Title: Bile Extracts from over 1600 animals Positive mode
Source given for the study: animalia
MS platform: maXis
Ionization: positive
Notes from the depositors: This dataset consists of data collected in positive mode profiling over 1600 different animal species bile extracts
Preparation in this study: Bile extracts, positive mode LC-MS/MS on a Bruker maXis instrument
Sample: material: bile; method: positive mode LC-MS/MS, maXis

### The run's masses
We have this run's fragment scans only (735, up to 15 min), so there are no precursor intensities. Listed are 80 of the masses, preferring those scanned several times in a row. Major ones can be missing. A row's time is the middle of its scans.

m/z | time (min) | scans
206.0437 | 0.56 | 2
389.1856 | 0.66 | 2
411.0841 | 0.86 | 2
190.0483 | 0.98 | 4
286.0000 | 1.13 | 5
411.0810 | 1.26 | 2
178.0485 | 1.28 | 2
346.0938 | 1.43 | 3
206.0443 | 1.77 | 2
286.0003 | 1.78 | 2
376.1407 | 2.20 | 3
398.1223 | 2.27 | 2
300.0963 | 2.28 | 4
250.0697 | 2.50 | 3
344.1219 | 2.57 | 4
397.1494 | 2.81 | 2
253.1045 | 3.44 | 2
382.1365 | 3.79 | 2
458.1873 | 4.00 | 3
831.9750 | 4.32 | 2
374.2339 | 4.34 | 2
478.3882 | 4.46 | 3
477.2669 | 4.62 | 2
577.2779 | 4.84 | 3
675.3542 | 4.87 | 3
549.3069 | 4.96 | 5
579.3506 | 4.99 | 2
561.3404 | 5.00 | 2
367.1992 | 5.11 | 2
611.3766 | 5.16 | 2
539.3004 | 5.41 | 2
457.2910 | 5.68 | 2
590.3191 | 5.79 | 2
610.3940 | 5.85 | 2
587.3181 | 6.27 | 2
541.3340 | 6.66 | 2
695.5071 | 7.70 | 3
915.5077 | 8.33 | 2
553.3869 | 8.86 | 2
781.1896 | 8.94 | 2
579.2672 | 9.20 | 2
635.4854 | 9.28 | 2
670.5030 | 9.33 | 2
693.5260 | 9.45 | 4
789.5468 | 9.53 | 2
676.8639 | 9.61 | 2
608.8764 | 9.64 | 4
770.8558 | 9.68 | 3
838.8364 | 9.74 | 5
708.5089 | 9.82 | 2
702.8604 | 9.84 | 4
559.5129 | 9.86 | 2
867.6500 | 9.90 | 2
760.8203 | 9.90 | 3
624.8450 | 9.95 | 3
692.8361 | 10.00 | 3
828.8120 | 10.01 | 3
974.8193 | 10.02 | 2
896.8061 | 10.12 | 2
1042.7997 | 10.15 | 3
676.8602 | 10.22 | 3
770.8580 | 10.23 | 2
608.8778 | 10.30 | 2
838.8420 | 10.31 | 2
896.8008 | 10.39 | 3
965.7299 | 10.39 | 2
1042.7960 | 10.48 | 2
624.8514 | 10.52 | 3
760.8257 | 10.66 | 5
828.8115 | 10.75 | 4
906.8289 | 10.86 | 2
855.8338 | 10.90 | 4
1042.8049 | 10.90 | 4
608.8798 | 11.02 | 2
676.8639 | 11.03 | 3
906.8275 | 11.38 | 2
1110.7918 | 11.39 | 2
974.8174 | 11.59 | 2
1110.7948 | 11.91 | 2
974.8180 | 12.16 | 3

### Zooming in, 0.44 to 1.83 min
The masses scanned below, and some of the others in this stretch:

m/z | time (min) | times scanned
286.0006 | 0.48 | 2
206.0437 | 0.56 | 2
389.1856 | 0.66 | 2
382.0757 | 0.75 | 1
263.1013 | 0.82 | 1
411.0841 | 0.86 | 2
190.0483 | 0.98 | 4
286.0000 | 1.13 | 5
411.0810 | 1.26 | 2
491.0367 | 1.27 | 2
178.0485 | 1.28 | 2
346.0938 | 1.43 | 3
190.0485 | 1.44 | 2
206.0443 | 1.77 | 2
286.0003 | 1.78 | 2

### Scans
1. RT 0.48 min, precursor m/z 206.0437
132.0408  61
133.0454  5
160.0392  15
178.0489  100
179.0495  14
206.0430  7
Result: Putatively xanthurenic acid (C10H7NO4, [M+H]+): O=C(O)c1cc(=O)c2cccc(O)c2[nH]1.
Annotated peaks: 206.0430 C10H8NO4+ precursor; 178.0489 C9H8NO3+ loss of CO; 160.0392 C9H6NO2+ loss of CH2O2

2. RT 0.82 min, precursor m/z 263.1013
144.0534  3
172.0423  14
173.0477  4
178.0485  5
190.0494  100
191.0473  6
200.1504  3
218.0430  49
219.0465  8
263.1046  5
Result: Precursor loses C2H7N to 218.0430. Ranked ion formulas (unconfirmed): C13H15N2O4+, score 0.71. The first would be C13H14N2O4 as [M+H]+. Under C13H15N2O4+: assigned product ions: 218.0430 C11H8NO4+, 190.0494 C10H8NO3+, 178.0485 C9H8NO3+.

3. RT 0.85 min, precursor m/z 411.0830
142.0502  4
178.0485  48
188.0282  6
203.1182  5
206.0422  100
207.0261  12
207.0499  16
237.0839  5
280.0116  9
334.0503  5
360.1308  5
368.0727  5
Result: Tentative composition C20H15N2O8+. This ion alone may not settle the call.

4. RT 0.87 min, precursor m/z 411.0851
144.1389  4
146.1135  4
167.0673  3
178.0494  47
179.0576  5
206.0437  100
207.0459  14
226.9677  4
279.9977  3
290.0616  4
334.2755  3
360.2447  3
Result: Tentative composition C20H15N2O8+. This ion alone may not settle the call.
Annotated peaks: 206.0437 C10H8NO4+; 178.0494 C9H8NO3+

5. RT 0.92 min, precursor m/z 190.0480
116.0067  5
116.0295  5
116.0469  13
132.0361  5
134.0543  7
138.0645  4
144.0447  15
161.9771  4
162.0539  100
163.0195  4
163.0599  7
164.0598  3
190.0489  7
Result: Precursor loses CO to 162.0539, C2H2O3 to 116.0469. Ranked ion formulas (unconfirmed): C10H8NO3+, score 0.82. The first would be C10H7NO3 as [M+H]+. Under C10H8NO3+: assigned ions: 162.0539 C9H8NO2+, 144.0447 C9H6NO+.

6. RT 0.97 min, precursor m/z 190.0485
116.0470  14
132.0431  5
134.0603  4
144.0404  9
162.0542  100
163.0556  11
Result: [M+H]+ of C10H7NO3, probably Kynurenic acid, O=C(O)c1cc(=O)c2ccccc2[nH]1. Likely class: Quinolines and derivatives.
Annotated peaks: 162.0542 C9H8NO2+ loss of CO; 134.0603 C8H8NO+ loss of C2O2; 132.0431 C8H6NO+ loss of C2H2O2
Ranked candidates for C10H7NO3 [M+H]+: 0.79 Kynurenic acid, O=C(O)c1cc(=O)c2ccccc2[nH]1; 0.05 8-hydroxy-2-quinolinecarboxylic acid, O=C(O)c1ccc2cccc(O)c2n1; 0.16 other

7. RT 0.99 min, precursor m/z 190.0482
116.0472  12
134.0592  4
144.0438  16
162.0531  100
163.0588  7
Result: Precursor loses CO to 162.0531, CH2O2 to 144.0438, C2H2O3 to 116.0472.

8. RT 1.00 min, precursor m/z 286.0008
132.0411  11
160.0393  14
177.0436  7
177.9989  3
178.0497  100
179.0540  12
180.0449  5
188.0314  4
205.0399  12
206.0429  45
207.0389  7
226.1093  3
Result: Likely formula C10H7NO7S ([M+H]+, ion C10H8NO7S+).
Annotated peaks: 206.0429 C10H8NO4+ loss of SO3; 178.0497 C9H8NO3+; 160.0393 C9H6NO2+

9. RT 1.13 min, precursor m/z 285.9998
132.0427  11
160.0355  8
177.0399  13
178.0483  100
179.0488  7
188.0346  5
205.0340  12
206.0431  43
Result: Likely formula C10H7NO7S ([M+H]+, ion C10H8NO7S+).
Annotated peaks: 206.0431 C10H8NO4+ loss of SO3; 188.0346 C10H6NO3+ loss of H2O4S; 178.0483 C9H8NO3+; 132.0427 C8H6NO+

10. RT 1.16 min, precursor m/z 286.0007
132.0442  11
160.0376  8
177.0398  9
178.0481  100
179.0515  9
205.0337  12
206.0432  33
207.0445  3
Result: Likely formula C10H7NO7S ([M+H]+, ion C10H8NO7S+).
Annotated peaks: 206.0432 C10H8NO4+ loss of SO3; 178.0481 C9H8NO3+; 160.0376 C9H6NO2+; 132.0442 C8H6NO+

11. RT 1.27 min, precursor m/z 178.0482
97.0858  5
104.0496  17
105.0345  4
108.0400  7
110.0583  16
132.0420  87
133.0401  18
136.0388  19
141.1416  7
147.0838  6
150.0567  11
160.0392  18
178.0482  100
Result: Likely formula C9H7NO3 ([M+H]+, ion C9H8NO3+).

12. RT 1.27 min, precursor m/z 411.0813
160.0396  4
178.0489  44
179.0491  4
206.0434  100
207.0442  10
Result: [2M+H]+ of C10H7NO4; best candidate, uncertain: xanthurenic acid, O=C(O)c1cc(O)c2cccc(O)c2n1. This ion alone may not settle the call.
Annotated peaks: 206.0434 C10H8NO4+; 178.0489 C9H8NO3+

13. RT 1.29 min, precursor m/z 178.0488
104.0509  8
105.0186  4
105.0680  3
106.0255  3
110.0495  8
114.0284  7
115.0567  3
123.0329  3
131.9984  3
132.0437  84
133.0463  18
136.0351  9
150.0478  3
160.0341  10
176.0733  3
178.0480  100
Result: Tentative composition C9H8NO3+. This scan alone may not settle the call.
Annotated peaks: 178.0480 C9H8NO3+ precursor; 132.0437 C8H6NO+ loss of CH2O2

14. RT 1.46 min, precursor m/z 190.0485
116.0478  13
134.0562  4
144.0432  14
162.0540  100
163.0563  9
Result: [M+H]+ of C10H7NO3, probably Kynurenic acid, O=C(O)c1cc(=O)c2ccccc2[nH]1. Likely class: Quinolines and derivatives.
Annotated peaks: 162.0540 C9H8NO2+ loss of CO; 144.0432 C9H6NO+ loss of CH2O2; 116.0478 C8H6N+ loss of C2H2O3
Ranked candidates for C10H7NO3 [M+H]+: 0.80 Kynurenic acid, O=C(O)c1cc(=O)c2ccccc2[nH]1; 0.05 8-hydroxy-2-quinolinecarboxylic acid, O=C(O)c1ccc2cccc(O)c2n1; 0.15 other

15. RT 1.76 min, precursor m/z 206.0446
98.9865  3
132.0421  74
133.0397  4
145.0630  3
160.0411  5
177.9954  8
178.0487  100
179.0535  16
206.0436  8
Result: [M+H]+ of C10H7NO4; best candidate, uncertain: xanthurenic acid, O=C(O)c1cc(O)c2cccc(O)c2n1. Likely class: Quinolines and derivatives.
Annotated peaks: 206.0436 C10H8NO4+ precursor; 178.0487 C9H8NO3+ loss of CO
Ranked candidates for C10H7NO4 [M+H]+: 0.64 xanthurenic acid, O=C(O)c1cc(O)c2cccc(O)c2n1; 0.04 6-hydroxykynurenic acid, O=C(O)c1cc(=O)c2cc(O)ccc2[nH]1; 0.32 other

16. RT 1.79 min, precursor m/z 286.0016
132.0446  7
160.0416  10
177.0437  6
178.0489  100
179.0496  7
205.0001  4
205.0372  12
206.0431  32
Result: Likely formula C10H7NO7S ([M+H]+, ion C10H8NO7S+).
Annotated peaks: 206.0431 C10H8NO4+ loss of SO3; 178.0489 C9H8NO3+; 132.0446 C8H6NO+

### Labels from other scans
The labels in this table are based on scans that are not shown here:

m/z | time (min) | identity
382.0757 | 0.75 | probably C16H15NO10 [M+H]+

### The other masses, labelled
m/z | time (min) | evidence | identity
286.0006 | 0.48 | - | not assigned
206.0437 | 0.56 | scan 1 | putatively xanthurenic acid, C10H7NO4 [M+H]+
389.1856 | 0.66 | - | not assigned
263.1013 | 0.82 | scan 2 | not assigned
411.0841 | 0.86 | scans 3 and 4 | tentatively C20H15N2O8+
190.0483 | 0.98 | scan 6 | likely Kynurenic acid, C10H7NO3 [M+H]+
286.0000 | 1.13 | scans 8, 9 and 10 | probably C10H7NO7S [M+H]+
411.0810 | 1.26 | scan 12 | tentatively xanthurenic acid, C10H7NO4 [2M+H]+
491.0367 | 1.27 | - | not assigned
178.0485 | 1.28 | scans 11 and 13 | probably C9H7NO3 [M+H]+
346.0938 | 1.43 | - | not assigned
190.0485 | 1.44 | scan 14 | likely Kynurenic acid, C10H7NO3 [M+H]+
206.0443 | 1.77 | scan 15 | tentatively xanthurenic acid, C10H7NO4 [M+H]+
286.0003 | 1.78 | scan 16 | probably C10H7NO7S [M+H]+